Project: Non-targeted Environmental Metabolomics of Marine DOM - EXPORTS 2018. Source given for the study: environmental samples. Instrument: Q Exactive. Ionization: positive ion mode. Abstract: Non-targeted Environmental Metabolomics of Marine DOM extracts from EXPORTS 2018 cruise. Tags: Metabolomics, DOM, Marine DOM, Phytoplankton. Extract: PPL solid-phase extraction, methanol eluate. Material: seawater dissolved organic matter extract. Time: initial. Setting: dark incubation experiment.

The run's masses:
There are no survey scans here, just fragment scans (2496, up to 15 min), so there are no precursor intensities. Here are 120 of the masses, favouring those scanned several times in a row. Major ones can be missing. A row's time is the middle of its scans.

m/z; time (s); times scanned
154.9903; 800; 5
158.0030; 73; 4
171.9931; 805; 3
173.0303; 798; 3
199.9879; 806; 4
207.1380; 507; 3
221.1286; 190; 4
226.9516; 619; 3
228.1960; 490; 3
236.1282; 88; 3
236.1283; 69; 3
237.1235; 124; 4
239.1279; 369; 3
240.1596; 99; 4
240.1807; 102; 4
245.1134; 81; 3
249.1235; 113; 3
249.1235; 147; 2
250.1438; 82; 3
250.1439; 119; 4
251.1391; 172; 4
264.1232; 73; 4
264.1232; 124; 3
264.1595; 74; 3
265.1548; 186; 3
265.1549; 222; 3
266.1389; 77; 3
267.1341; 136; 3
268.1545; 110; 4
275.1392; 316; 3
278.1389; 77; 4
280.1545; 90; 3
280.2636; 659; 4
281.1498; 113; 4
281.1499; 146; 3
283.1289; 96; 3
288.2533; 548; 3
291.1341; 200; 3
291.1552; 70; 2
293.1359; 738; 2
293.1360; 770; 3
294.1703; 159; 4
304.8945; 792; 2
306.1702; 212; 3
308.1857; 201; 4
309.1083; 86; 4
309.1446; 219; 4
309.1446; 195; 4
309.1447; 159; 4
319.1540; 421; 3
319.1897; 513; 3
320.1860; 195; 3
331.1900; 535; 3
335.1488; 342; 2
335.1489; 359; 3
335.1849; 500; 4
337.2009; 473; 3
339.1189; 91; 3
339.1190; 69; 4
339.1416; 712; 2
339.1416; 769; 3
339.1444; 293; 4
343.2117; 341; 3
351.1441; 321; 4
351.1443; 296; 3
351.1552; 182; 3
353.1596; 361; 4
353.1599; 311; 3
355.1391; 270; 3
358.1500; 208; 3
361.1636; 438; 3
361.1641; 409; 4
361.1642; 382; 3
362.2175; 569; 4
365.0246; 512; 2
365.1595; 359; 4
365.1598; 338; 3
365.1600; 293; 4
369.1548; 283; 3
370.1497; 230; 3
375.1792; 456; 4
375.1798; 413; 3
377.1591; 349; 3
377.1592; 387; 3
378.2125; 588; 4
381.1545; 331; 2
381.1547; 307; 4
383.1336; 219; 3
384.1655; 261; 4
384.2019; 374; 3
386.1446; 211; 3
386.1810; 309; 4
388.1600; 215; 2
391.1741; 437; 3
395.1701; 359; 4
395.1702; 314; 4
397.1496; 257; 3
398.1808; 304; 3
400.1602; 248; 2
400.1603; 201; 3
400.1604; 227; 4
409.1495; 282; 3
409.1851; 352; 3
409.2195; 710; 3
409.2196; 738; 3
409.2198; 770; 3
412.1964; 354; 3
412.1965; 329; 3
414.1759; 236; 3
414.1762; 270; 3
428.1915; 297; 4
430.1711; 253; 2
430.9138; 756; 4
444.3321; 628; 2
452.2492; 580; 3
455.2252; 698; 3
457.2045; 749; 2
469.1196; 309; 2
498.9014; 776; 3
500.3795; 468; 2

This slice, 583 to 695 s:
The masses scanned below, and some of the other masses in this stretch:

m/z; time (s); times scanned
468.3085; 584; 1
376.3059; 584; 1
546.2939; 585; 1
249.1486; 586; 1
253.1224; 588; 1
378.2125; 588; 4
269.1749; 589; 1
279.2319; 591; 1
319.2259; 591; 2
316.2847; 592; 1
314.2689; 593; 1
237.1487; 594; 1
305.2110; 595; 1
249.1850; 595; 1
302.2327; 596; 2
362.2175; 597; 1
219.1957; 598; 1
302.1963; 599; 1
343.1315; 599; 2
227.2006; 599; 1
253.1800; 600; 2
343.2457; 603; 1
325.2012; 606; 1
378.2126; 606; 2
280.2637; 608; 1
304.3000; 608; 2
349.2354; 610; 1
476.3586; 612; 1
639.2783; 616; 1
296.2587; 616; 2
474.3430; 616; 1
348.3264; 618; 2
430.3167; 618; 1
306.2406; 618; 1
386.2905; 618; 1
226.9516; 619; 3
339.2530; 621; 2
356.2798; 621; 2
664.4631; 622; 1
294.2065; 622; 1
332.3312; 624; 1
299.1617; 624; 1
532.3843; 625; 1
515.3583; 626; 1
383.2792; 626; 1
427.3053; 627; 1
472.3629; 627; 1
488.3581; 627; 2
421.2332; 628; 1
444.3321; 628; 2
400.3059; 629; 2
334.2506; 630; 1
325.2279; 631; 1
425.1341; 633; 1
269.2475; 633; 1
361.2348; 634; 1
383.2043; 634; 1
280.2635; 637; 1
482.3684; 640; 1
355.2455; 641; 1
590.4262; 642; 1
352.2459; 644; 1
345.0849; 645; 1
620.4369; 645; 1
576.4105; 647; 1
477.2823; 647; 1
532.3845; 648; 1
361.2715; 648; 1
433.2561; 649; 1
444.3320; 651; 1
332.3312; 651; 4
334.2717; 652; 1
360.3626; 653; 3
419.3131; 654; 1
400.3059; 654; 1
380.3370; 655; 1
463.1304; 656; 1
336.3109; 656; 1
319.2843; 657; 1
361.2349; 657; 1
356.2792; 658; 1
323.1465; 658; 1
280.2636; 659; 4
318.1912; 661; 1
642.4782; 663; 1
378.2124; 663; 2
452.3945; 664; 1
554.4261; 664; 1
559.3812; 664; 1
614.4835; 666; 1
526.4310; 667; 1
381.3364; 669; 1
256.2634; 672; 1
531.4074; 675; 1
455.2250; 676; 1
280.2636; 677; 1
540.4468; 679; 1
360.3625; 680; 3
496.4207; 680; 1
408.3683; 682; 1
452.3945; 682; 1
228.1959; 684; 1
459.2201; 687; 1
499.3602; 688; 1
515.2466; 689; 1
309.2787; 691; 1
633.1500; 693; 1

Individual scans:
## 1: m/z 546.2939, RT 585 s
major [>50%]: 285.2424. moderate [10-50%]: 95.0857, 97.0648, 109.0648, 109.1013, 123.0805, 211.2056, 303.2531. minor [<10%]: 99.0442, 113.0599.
Likely formula C23H44O11S ([M+NH4]+, ion C23H48NO11S+). Likely class: Glycerolipids.
Annotated peaks: 303.2531 C17H35O4+; 285.2424 C17H33O3+; 211.2056 C14H27O+; 113.0599 C6H9O2+; 109.1013 C8H13+; 109.0648 C7H9O+; 99.0442 C5H7O2+; 97.0648 C6H9O+; 95.0857 C7H11+

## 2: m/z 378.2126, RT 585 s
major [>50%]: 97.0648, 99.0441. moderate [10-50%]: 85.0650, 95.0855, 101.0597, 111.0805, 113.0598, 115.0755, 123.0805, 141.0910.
The ion is C17H32NO8+.
Ranked candidates for C17H28O8 [M+NH4]+: 25% C(OCC(COCC1CO1)(COCC1CO1)COCC1CO1)C1CO1; 75% other
Annotated peaks: 141.0910 C8H13O2+; 115.0755 C6H11O2+; 113.0598 C6H9O2+; 111.0805 C7H11O+; 101.0597 C5H9O2+; 99.0441 C5H7O2+; 97.0648 C6H9O+; 95.0855 C7H11+; 85.0650 C5H9O+

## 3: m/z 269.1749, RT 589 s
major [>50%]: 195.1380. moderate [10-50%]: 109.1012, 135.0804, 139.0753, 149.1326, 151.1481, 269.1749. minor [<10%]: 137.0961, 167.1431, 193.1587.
Likely formula C15H24O4 ([M+H]+, ion C15H25O4+).
Annotated peaks: 269.1749 C15H25O4+ (precursor); 195.1380 C12H19O2+ loss of C3H6O2; 193.1587 C13H21O+ loss of C2H4O3; 167.1431 C11H19O+; 151.1481 C11H19+; 149.1326 C11H17+; 139.0753 C8H11O2+; 137.0961 C9H13O+; 135.0804 C9H11O+; 109.1012 C8H13+

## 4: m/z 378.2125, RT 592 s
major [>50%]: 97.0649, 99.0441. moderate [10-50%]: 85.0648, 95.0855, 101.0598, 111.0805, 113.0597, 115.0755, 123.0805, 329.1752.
The ion is C17H32NO8+.
Ranked candidates for C17H28O8 [M+NH4]+: 25% C(OCC(COCC1CO1)(COCC1CO1)COCC1CO1)C1CO1; 75% other
Annotated peaks: 115.0755 C6H11O2+; 113.0597 C6H9O2+; 111.0805 C7H11O+; 101.0598 C5H9O2+; 99.0441 C5H7O2+; 97.0649 C6H9O+; 95.0855 C7H11+; 85.0648 C5H9O+

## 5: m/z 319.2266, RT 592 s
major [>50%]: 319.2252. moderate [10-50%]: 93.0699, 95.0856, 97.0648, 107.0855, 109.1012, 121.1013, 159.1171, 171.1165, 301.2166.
The ion is C20H31O3+.
Annotated peaks: 319.2252 C20H31O3+ (precursor); 301.2166 C20H29O2+ loss of H2O; 171.1165 C13H15+; 159.1171 C12H15+; 121.1013 C9H13+; 109.1012 C8H13+; 107.0855 C8H11+; 97.0648 C6H9O+; 95.0856 C7H11+; 93.0699 C7H9+

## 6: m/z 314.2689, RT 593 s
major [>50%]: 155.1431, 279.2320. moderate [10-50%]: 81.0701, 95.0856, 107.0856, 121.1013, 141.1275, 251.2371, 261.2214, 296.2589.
The ion is C18H36NO3+.
Annotated peaks: 296.2589 C18H34NO2+ loss of H2O; 279.2320 C18H31O2+ loss of H2O + NH3; 261.2214 C18H29O+ loss of 2 H2O + NH3; 251.2371 C17H31O+ loss of CH5NO2; 155.1431 C10H19O+; 141.1275 C9H17O+; 121.1013 C9H13+; 107.0856 C8H11+; 95.0856 C7H11+; 81.0701 C6H9+

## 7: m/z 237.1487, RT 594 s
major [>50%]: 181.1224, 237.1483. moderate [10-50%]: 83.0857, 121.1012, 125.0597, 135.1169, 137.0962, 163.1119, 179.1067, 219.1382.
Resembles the [M+H]+ spectrum of Walleminone (C=C1CC(O)C(O)C(C)C(=O)CC2C1CC2(C)C, m/z 253.1798); the precursor differs by -CH4. Ion C14H21O3+, neutral C14H20O3. The scaffold is a hypothesis.
Annotated peaks: 237.1483 C14H21O3+ (precursor); 219.1382 C14H19O2+ loss of H2O; 181.1224 C11H17O2+ loss of C3H4O; 179.1067 C11H15O2+ loss of C3H6O; 163.1119 C11H15O+ loss of C3H6O2; 137.0962 C9H13O+; 135.1169 C10H15+; 125.0597 C7H9O2+; 121.1012 C9H13+; 83.0857 C6H11+

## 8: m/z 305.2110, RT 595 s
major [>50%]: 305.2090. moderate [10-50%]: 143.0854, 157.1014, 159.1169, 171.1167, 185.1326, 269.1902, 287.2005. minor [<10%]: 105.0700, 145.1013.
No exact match. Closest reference: Damsin, C=C1C(=O)OC2C1CCC(C)C1CCC(=O)C12C ([M+H]+ 249.1485), shifted by +56.0626 (+C4H8). Likely C19H28O3, observed as [M+H]+. The formula is firmer than the structure.
Annotated peaks: 305.2090 C19H29O3+ (precursor); 287.2005 C19H27O2+ loss of H2O; 269.1902 C19H25O+ loss of 2 H2O; 185.1326 C14H17+; 171.1167 C13H15+; 159.1169 C12H15+; 157.1014 C12H13+; 145.1013 C11H13+; 143.0854 C11H11+; 105.0700 C8H9+

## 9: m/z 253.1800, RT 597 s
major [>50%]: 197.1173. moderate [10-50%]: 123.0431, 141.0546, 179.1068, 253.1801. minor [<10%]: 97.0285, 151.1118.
Likely formula C15H24O3 ([M+H]+, ion C15H25O3+).
Annotated peaks: 253.1801 C15H25O3+ (precursor); 197.1173 C11H17O3+ loss of C4H8; 179.1068 C11H15O2+ loss of C4H10O; 151.1118 C10H15O+; 141.0546 C7H9O3+; 123.0431 C7H7O2+; 97.0285 C5H5O2+

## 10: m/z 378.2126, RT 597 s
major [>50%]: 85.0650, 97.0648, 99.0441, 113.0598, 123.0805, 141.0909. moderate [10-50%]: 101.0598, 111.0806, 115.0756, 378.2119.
The ion is C17H32NO8+.
Ranked candidates for C17H28O8 [M+NH4]+: 25% C(OCC(COCC1CO1)(COCC1CO1)COCC1CO1)C1CO1; 75% other
Annotated peaks: 378.2119 C17H32NO8+ (precursor); 141.0909 C8H13O2+; 115.0756 C6H11O2+; 113.0598 C6H9O2+; 111.0806 C7H11O+; 101.0598 C5H9O2+; 99.0441 C5H7O2+; 97.0648 C6H9O+; 85.0650 C5H9O+

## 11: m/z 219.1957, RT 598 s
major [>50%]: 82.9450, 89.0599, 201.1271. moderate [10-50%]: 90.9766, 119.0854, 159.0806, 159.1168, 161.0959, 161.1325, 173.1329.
Likely formula C12H26O3 ([M+H]+, ion C12H27O3+). Some main peaks are unassigned, so the spectrum may be mixed.

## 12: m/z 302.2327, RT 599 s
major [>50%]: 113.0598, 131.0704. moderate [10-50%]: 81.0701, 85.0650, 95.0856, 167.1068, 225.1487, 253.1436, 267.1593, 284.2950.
Likely formula C16H28O4 ([M+NH4]+, ion C16H32NO4+).
Annotated peaks: 225.1487 C13H21O3+; 131.0704 C6H11O3+; 113.0598 C6H9O2+; 95.0856 C7H11+; 85.0650 C5H9O+; 81.0701 C6H9+

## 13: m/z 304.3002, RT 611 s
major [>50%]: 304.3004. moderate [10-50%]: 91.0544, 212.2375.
The ion is C21H38N+.
Annotated peaks: 304.3004 C21H38N+ (precursor); 212.2375 C14H30N+ loss of C7H8; 91.0544 C7H7+

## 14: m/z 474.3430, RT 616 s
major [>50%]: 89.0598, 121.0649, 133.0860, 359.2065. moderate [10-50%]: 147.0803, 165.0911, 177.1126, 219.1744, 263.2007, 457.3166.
Likely formula C25H44O7 ([M+NH4]+, ion C25H48NO7+).
Annotated peaks: 457.3166 C25H45O7+ loss of NH3; 359.2065 C18H31O7+; 219.1744 C15H23O+; 165.0911 C10H13O2+; 147.0803 C10H11O+; 121.0649 C8H9O+

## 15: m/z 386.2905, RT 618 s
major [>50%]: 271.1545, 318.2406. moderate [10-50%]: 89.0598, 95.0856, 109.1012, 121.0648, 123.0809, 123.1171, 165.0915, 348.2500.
Ion formula probably C21H40NO5+.
Annotated peaks: 271.1545 C14H23O5+; 165.0915 C10H13O2+; 123.1171 C9H15+; 121.0648 C8H9O+; 109.1012 C8H13+; 95.0856 C7H11+

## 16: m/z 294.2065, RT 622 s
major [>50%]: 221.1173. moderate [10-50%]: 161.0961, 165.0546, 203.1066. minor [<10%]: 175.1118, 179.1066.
The ion is C17H28NO3+.
Annotated peaks: 221.1173 C13H17O3+ loss of C4H11N; 179.1066 C11H15O2+; 175.1118 C12H15O+; 165.0546 C9H9O3+; 161.0961 C11H13O+

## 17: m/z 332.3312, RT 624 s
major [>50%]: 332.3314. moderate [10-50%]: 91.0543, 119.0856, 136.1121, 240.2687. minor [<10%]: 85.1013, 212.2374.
The ion is C23H42N+.
Annotated peaks: 332.3314 C23H42N+ (precursor); 240.2687 C16H34N+ loss of C7H8; 212.2374 C14H30N+; 136.1121 C9H14N+; 119.0856 C9H11+; 91.0543 C7H7+; 85.1013 C6H13+

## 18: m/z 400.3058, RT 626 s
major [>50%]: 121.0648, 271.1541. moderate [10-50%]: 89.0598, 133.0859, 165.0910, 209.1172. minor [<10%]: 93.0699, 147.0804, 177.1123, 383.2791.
Likely Triton X-45(n=4), CC(C)(C)CC(C)(C)c1ccc(OCCOCCOCCOCCO)cc1 (C22H38O5, [M+NH4]+). Likely class: Benzene and substituted derivatives.
Ranked candidates for C22H38O5 [M+NH4]+: 79% Triton X-45(n=4), CC(C)(C)CC(C)(C)c1ccc(OCCOCCOCCOCCO)cc1; 21% other
Annotated peaks: 383.2791 C22H39O5+ loss of NH3; 271.1541 C14H23O5+ from *c1ccc(OCCOCCOCCOCCO)cc1; 209.1172 C12H17O3+; 165.0910 C10H13O2+; 147.0804 C10H11O+; 121.0648 C8H9O+; 93.0699 C7H9+

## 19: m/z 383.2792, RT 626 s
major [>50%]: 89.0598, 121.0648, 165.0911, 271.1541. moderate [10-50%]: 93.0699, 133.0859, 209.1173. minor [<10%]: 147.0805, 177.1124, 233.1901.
Elutes with scan 18, and the two masses fit one molecule, C22H38O5, as [M+NH4]+ there and [M+H]+ here. The ion is then C22H39O5+.
Annotated peaks: 271.1541 C14H23O5+; 233.1901 C16H25O+; 209.1173 C12H17O3+; 165.0911 C10H13O2+; 147.0805 C10H11O+; 121.0648 C8H9O+; 93.0699 C7H9+

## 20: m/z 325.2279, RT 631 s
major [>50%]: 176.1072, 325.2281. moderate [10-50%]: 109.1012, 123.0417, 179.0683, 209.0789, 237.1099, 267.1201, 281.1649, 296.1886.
The ion is C21H29N2O+. Likely class: Benzene and substituted derivatives.
Annotated peaks: 325.2281 C21H29N2O+ (precursor); 296.1886 C19H24N2O+•; 281.1649 C18H21N2O+ loss of C3H8; 176.1072 C11H14NO+; 109.1012 C8H13+

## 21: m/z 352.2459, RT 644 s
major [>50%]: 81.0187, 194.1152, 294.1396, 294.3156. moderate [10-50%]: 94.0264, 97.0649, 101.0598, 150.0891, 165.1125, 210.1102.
Ion formula probably C18H35NNaO4+.
Annotated peaks: 210.1102 C9H17NNaO3+; 194.1152 C9H17NNaO2+; 165.1125 C7H17O4+; 150.0891 C7H13NNaO+; 101.0598 C5H9O2+; 97.0649 C6H9O+; 94.0264 C3H5NNaO+

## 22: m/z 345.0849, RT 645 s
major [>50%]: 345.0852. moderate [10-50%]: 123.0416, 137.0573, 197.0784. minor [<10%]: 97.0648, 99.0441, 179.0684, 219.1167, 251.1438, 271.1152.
Fragments with one fitting formula: 99.0441 C5H7O2+, 97.0648 C6H9O+.

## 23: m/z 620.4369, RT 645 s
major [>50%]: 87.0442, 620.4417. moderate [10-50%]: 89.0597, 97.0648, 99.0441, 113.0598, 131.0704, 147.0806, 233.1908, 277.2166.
Tentative formulas, best first: C32H62NO10+, score 0.66. Under C32H62NO10+: peaks explained: 277.2166 C18H29O2+, 233.1908 C16H25O+, 147.0806 C10H11O+, 131.0704 C6H11O3+, 113.0598 C6H9O2+, 99.0441 C5H7O2+, 97.0648 C6H9O+, 89.0597 C4H9O2+, 87.0442 C4H7O2+.

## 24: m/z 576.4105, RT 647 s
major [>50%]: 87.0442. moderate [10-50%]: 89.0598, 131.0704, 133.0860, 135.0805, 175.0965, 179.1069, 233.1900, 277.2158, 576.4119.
Tentatively CCCCCCCCc1ccc(OCCOCCOCCOCCOCCOCCOCCOCCO)cc1 or a related isomer (C30H54O9, [M+NH4]+).
Ranked candidates for C30H54O9 [M+NH4]+: 14% CCCCCCCCc1ccc(OCCOCCOCCOCCOCCOCCOCCOCCO)cc1; 7% CCCCCCCCc1ccccc1OCCOCCOCCOCCOCCOCCOCCOCCO; 3% Anapoe-X-114, CC(C)(C)CC(C)(C)c1ccc(OCCOCCOCCOCCOCCOCCOCCOCCO)cc1; 76% other
Annotated peaks: 576.4119 C30H58NO9+ (precursor); 277.2158 C18H29O2+; 233.1900 C16H25O+; 179.1069 C11H15O2+; 175.0965 C8H15O4+; 135.0805 C9H11O+; 133.0860 C6H13O3+; 131.0704 C6H11O3+; 89.0598 C4H9O2+; 87.0442 C4H7O2+

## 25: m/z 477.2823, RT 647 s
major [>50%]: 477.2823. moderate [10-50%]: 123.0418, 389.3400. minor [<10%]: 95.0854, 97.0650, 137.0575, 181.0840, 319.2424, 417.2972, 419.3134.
Ion formula probably C25H42NaO7+.
Annotated peaks: 477.2823 C25H42NaO7+ (precursor); 319.2424 C24H31+; 181.0840 C8H14NaO3+; 137.0575 C6H10NaO2+; 123.0418 C5H8NaO2+; 97.0650 C6H9O+; 95.0854 C7H11+

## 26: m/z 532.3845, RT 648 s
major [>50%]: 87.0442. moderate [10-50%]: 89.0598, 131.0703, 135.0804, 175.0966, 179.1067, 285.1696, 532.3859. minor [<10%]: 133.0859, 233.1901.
Likely formula C28H50O8 ([M+NH4]+, ion C28H54NO8+).
Annotated peaks: 532.3859 C28H54NO8+ (precursor); 285.1696 C15H25O5+; 233.1901 C16H25O+; 179.1067 C11H15O2+; 175.0966 C8H15O4+; 135.0804 C9H11O+; 131.0703 C6H11O3+; 87.0442 C4H7O2+

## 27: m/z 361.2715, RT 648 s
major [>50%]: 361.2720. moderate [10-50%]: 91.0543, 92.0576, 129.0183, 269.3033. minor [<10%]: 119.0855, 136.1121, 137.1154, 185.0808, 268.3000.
The ion is C21H38NaO3+. This ion alone may not settle the call.

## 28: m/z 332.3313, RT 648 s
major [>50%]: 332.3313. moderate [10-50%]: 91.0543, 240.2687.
Benzyl-dimethyl-tetradecylammonium, CCCCCCCCCCCCCC[N+](C)(C)Cc1ccccc1 or a close isomer (C23H42N, [M]+).
Annotated peaks: 332.3313 C23H42N+ (precursor); 240.2687 C16H34N+ loss of C7H8; 91.0543 C7H7+

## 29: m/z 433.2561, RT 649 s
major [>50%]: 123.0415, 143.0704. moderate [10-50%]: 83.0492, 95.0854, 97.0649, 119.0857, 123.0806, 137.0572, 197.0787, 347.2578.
Likely formula C23H38O6 ([M+Na]+, ion C23H38NaO6+). This ion alone may not settle the call.
Annotated peaks: 347.2578 C22H35O3+ loss of CH3NaO3; 197.0787 C8H14NaO4+; 143.0704 C7H11O3+; 137.0572 C6H10NaO2+; 123.0415 C5H8NaO2+; 119.0857 C9H11+; 97.0649 C6H9O+; 95.0854 C7H11+; 83.0492 C5H7O+

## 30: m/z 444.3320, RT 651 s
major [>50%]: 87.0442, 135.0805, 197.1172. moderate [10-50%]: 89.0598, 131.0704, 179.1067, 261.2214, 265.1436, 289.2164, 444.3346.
Tentatively CC(C)(C)CC(C)(C)c1ccc(OCCOCCOCCOCCOCCO)cc1 or a related isomer (C24H42O6, [M+NH4]+).
Ranked candidates for C24H42O6 [M+NH4]+: 27% CC(C)(C)CC(C)(C)c1ccc(OCCOCCOCCOCCOCCO)cc1; 3% CCCCCCCCc1ccc(OCCOCCOCCOCCOCCO)cc1; 70% other
Annotated peaks: 444.3346 C24H46NO6+ (precursor); 197.1172 C11H17O3+; 179.1067 C11H15O2+; 135.0805 C9H11O+; 131.0704 C6H11O3+; 87.0442 C4H7O2+

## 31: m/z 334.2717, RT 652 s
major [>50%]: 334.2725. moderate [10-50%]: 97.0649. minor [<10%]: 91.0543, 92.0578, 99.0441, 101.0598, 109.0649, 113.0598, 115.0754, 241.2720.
Fragments with one fitting formula: 115.0754 C6H11O2+, 113.0598 C6H9O2+, 109.0649 C7H9O+, 101.0598 C5H9O2+, 99.0441 C5H7O2+, 97.0649 C6H9O+, 91.0543 C7H7+. Often a marker: 91.0543 (benzyl or tropylium); isomers are possible.

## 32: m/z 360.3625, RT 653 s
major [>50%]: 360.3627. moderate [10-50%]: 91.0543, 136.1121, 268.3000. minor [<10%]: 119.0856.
The ion is C25H46N+.
Annotated peaks: 360.3627 C25H46N+ (precursor); 268.3000 C18H38N+ loss of C7H8; 136.1121 C9H14N+; 119.0856 C9H11+; 91.0543 C7H7+

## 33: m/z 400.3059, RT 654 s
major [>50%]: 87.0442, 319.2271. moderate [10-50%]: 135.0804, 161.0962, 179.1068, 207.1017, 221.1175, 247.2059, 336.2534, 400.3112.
Ion formula probably C22H42NO5+. A better scan would help confirm this.
Annotated peaks: 336.2534 C20H34NO3+; 319.2271 C20H31O3+; 207.1017 C12H15O3+; 179.1068 C11H15O2+; 161.0962 C11H13O+; 135.0804 C9H11O+; 87.0442 C4H7O2+

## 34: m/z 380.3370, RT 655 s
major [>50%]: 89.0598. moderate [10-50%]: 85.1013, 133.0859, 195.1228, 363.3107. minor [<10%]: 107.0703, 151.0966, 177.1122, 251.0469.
Likely 3,6,9,12-Tetraoxatetracosan-1-ol, CCCCCCCCCCCCOCCOCCOCCOCCO or a close isomer (C20H42O5, [M+NH4]+).
Annotated peaks: 363.3107 C20H43O5+ loss of NH3; 195.1228 C8H19O5+; 151.0966 C6H15O4+; 107.0703 C4H11O3+; 85.1013 C6H13+

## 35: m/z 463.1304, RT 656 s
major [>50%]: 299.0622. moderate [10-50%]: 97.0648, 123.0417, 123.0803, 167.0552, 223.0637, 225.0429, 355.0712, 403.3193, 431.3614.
Likely siloxane background ion.

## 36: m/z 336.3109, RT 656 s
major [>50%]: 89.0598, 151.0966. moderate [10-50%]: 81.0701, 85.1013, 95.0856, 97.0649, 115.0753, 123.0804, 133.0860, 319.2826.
Likely Triethylene Glycol Monododecyl Ether, CCCCCCCCCCCCOCCOCCOCCO or a close isomer (C18H38O4, [M+NH4]+). A better scan would help confirm this.
Annotated peaks: 151.0966 C6H15O4+; 115.0753 C6H11O2+; 97.0649 C6H9O+; 95.0856 C7H11+; 85.1013 C6H13+; 81.0701 C6H9+

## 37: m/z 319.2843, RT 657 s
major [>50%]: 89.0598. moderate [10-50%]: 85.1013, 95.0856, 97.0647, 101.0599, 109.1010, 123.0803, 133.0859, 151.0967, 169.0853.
Comes out with scan 36, and the two masses fit one molecule, C18H38O4, as [M+NH4]+ there and [M+H]+ here. That would make the ion C18H39O4+.
Ranked candidates for C18H38O4 [M+H]+: 11% Triethylene Glycol Monododecyl Ether, CCCCCCCCCCCCOCCOCCOCCO; 89% other
Annotated peaks: 151.0967 C6H15O4+; 109.1010 C8H13+; 101.0599 C5H9O2+; 97.0647 C6H9O+; 95.0856 C7H11+; 85.1013 C6H13+

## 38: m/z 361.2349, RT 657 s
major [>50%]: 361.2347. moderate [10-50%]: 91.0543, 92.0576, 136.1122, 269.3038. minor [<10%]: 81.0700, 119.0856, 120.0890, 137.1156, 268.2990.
Ion formula probably C20H34NaO4+. This ion alone may not settle the call.

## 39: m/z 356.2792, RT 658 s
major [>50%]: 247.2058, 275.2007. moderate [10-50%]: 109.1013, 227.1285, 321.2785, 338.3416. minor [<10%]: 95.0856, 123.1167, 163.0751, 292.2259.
Tentative formulas, best first: C20H38NO4+, score 0.67. Under C20H38NO4+: peaks explained: 275.2007 C18H27O2+, 247.2058 C17H27O+, 227.1285 C12H19O4+, 163.0751 C10H11O2+, 123.1167 C9H15+, 109.1013 C8H13+, 95.0856 C7H11+.

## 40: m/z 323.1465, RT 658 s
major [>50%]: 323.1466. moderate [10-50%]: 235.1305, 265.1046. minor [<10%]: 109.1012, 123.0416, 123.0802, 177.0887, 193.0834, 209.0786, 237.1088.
Likely formula C15H24O6 ([M+Na]+, ion C15H24NaO6+).
Annotated peaks: 323.1466 C15H24NaO6+ (precursor); 265.1046 C12H18NaO5+ loss of C3H6O; 235.1305 C12H20NaO3+ loss of C3H4O3; 209.0786 C9H14NaO4+; 193.0834 C9H14NaO3+; 177.0887 C9H14NaO2+; 123.0416 C5H8NaO2+; 109.1012 C8H13+

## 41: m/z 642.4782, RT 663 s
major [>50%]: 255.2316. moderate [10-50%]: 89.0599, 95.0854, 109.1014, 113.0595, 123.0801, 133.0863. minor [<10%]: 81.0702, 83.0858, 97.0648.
Likely formula C32H64O11 ([M+NH4]+, ion C32H68NO11+).
Ranked candidates for C32H64O11 [M+NH4]+: 46% CCCCCCCCCCCCCC(=O)OCCOCCOCCOCCOCCOCCOCCOCCOCCO; 54% other
Annotated peaks: 255.2316 C16H31O2+; 133.0863 C6H13O3+; 113.0595 C6H9O2+; 109.1014 C8H13+; 97.0648 C6H9O+; 95.0854 C7H11+; 89.0599 C4H9O2+; 83.0858 C6H11+; 81.0702 C6H9+

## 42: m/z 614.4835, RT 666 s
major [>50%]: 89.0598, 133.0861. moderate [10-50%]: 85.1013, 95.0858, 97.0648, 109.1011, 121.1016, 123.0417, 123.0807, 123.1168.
Ion formula probably C31H68NO10+.
Ranked candidates for C31H64O10 [M+NH4]+: 15% CCCCCCCCCCCCCOCCOCCOCCOCCOCCOCCOCCOCCOCCO; 85% other
Annotated peaks: 133.0861 C6H13O3+; 123.1168 C9H15+; 121.1016 C9H13+; 109.1011 C8H13+; 97.0648 C6H9O+; 95.0858 C7H11+; 89.0598 C4H9O2+; 85.1013 C6H13+

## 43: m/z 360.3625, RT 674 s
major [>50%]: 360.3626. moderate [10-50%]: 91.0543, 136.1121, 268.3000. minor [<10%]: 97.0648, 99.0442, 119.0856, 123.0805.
The ion is C25H46N+.
Annotated peaks: 360.3626 C25H46N+ (precursor); 268.3000 C18H38N+ loss of C7H8; 136.1121 C9H14N+; 119.0856 C9H11+; 91.0543 C7H7+

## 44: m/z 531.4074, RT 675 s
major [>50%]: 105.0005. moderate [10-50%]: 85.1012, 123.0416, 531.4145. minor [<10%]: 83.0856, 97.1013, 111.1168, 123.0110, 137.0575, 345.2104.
Likely formula C30H58O5S ([M+H]+, ion C30H59O5S+).
Annotated peaks: 345.2104 C18H33O4S+; 123.0110 C3H7O3S+; 111.1168 C8H15+; 105.0005 C3H5O2S+; 97.1013 C7H13+; 85.1012 C6H13+; 83.0856 C6H11+

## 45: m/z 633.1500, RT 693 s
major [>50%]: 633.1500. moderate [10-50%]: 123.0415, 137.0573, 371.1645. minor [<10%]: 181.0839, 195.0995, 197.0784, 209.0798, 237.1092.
C25H23F2N8O10+ fits the precursor's mass; [M+H]+ of C25H22F2N8O10. Structure not assigned.

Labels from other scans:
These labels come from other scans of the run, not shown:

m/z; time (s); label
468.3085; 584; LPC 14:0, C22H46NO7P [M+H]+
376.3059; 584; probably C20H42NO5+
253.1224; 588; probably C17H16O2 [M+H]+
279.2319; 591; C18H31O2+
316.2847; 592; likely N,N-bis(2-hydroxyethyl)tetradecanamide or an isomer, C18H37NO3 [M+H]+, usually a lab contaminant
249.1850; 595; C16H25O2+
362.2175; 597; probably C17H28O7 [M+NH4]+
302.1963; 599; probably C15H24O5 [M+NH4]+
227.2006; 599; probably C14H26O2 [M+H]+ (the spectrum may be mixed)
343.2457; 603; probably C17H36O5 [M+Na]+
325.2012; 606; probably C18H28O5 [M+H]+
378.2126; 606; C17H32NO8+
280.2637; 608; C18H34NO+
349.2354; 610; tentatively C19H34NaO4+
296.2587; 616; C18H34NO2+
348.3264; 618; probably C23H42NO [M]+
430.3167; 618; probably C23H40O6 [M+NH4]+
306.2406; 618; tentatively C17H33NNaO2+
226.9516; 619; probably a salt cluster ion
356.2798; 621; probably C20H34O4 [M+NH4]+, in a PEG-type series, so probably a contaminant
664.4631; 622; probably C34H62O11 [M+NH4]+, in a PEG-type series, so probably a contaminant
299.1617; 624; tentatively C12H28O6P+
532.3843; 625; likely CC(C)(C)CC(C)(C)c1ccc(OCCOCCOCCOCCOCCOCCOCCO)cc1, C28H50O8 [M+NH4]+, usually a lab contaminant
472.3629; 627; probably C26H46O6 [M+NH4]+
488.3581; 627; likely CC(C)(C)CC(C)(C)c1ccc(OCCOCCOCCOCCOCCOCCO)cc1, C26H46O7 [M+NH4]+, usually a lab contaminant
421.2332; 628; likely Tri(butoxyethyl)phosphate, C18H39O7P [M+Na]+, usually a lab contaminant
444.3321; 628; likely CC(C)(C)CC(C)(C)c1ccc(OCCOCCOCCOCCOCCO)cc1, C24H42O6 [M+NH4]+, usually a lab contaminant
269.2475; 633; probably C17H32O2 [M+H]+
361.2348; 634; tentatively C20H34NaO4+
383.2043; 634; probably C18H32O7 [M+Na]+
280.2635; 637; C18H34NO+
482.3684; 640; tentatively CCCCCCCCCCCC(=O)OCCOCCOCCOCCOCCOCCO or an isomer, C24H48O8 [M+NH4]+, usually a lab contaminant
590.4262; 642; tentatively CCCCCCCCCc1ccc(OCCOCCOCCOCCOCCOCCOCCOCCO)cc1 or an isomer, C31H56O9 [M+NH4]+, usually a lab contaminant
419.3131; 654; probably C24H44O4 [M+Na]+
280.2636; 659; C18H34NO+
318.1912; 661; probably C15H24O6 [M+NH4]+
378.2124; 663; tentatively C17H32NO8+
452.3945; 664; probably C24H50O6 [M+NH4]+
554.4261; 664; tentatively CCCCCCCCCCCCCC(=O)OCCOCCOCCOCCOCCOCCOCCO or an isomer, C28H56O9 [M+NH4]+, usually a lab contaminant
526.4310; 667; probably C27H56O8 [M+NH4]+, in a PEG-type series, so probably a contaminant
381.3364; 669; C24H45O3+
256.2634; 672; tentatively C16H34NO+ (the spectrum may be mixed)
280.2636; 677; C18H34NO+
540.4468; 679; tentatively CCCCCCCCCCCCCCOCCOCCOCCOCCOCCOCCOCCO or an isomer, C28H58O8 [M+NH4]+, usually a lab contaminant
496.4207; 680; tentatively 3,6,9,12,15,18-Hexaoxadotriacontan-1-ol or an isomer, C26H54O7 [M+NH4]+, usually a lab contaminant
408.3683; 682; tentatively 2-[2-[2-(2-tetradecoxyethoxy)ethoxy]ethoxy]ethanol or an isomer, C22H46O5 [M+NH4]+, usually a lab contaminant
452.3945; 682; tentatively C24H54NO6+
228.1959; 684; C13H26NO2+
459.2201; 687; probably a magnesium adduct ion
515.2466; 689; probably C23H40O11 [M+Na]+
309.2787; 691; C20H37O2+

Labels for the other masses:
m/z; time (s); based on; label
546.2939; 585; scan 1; probably C23H44O11S [M+NH4]+
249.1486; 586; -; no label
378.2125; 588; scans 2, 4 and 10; C17H32NO8+
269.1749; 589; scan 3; probably C15H24O4 [M+H]+
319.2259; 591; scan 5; C20H31O3+
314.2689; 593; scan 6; C18H36NO3+
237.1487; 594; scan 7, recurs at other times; probably C14H20O3 [M+H]+ (perhaps background, or a peak's tail)
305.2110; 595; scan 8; probably C19H28O3 [M+H]+
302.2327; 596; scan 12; probably C16H28O4 [M+NH4]+
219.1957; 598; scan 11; probably C12H26O3 [M+H]+ (the spectrum may be mixed)
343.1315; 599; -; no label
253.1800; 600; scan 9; probably C15H24O3 [M+H]+
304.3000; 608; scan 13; C21H38N+
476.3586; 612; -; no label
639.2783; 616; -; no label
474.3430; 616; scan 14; probably C25H44O7 [M+NH4]+
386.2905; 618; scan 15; tentatively C21H40NO5+
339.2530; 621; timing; probably [M+H]+ of the molecule that gives 356.2798 (C20H34O4), in a PEG-type series, so probably a contaminant
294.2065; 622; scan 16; C17H28NO3+
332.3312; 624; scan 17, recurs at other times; C23H42N+ (perhaps background, or a peak's tail)
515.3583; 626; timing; probably [M+H]+ of the molecule that gives 532.3843 (C28H50O8), usually a lab contaminant
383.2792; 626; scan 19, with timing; probably [M+H]+ of the molecule that gives 400.3059 (likely Triton X-45(n=4)), usually a lab contaminant
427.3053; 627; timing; probably [M+H]+ of the molecule that gives 444.3321 (likely CC(C)(C)CC(C)(C)c1ccc(OCCOCCOCCOCCOCCO)cc1), usually a lab contaminant
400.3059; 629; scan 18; likely Triton X-45(n=4), C22H38O5 [M+NH4]+, usually a lab contaminant
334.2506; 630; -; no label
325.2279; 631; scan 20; C21H29N2O+
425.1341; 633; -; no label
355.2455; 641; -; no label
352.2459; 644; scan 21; tentatively C18H35NNaO4+
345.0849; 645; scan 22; no label
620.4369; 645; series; likely a PEG-type polymer or detergent, in a series with steps of C2H4O
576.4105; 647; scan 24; tentatively CCCCCCCCc1ccc(OCCOCCOCCOCCOCCOCCOCCOCCO)cc1 or an isomer, C30H54O9 [M+NH4]+, usually a lab contaminant
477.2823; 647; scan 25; tentatively C25H42NaO7+
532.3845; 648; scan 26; probably C28H50O8 [M+NH4]+, in a PEG-type series, so probably a contaminant
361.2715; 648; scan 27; probably C21H38NaO3+
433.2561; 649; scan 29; probably C23H38O6 [M+Na]+
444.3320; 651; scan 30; tentatively CC(C)(C)CC(C)(C)c1ccc(OCCOCCOCCOCCOCCO)cc1 or an isomer, C24H42O6 [M+NH4]+, usually a lab contaminant
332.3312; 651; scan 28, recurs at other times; Benzyl-dimethyl-tetradecylammonium or an isomer, C23H42N [M]+, usually a lab contaminant (perhaps background, or a peak's tail)
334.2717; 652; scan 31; no label
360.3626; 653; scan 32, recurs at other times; C25H46N+ (perhaps background, or a peak's tail)
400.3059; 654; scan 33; tentatively C22H42NO5+, in a PEG-type series, so probably a contaminant
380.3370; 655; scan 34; likely 3,6,9,12-Tetraoxatetracosan-1-ol or an isomer, C20H42O5 [M+NH4]+, usually a lab contaminant
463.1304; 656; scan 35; probably a siloxane background ion
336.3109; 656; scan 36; likely Triethylene Glycol Monododecyl Ether or an isomer, C18H38O4 [M+NH4]+, usually a lab contaminant
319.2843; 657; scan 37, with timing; probably [M+H]+ of the molecule that gives 336.3109 (likely Triethylene Glycol Monododecyl Ether or an isomer), usually a lab contaminant
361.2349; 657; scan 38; tentatively C20H34NaO4+
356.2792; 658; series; likely a PEG-type polymer or detergent, in a series with steps of C2H4O
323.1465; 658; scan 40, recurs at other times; probably C15H24O6 [M+Na]+ (perhaps background, or a peak's tail)
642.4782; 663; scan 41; probably C32H64O11 [M+NH4]+
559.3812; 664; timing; probably [M+Na]+ of the molecule that gives 554.4261 (tentatively CCCCCCCCCCCCCC(=O)OCCOCCOCCOCCOCCOCCOCCO or an isomer), usually a lab contaminant
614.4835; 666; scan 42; tentatively C31H68NO10+, in a PEG-type series, so probably a contaminant
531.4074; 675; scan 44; probably C30H58O5S [M+H]+
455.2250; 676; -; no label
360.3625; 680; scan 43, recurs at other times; C25H46N+ (perhaps background, or a peak's tail)
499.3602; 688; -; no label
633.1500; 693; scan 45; probably C25H22F2N8O10 [M+H]+

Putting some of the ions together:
- At 621 s, 2 masses probably come from one molecule, C20H34O4, in a PEG-type series, so probably a contaminant: 356.2798 [M+NH4]+ and 339.2530 [M+H]+.
- At 625 s, 2 masses probably come from one molecule, likely CC(C)(C)CC(C)(C)c1ccc(OCCOCCOCCOCCOCCOCCOCCO)cc1 (C28H50O8), usually a lab contaminant: 532.3843 [M+NH4]+ and 515.3583 [M+H]+.
- At 628 s, 2 masses probably come from one molecule, likely CC(C)(C)CC(C)(C)c1ccc(OCCOCCOCCOCCOCCO)cc1 (C24H42O6), usually a lab contaminant: 444.3321 [M+NH4]+ and 427.3053 [M+H]+.
- At 629 s, 2 masses probably come from one molecule, likely Triton X-45(n=4) (C22H38O5), usually a lab contaminant: 400.3059 [M+NH4]+ and 383.2792 [M+H]+.
- At 656 s, 2 masses probably come from one molecule, likely Triethylene Glycol Monododecyl Ether or an isomer (C18H38O4), usually a lab contaminant: 336.3109 [M+NH4]+ and 319.2843 [M+H]+.
- At 664 s, 2 masses probably come from one molecule, tentatively CCCCCCCCCCCCCC(=O)OCCOCCOCCOCCOCCOCCOCCO or an isomer (C28H56O9), usually a lab contaminant: 554.4261 [M+NH4]+ and 559.3812 [M+Na]+.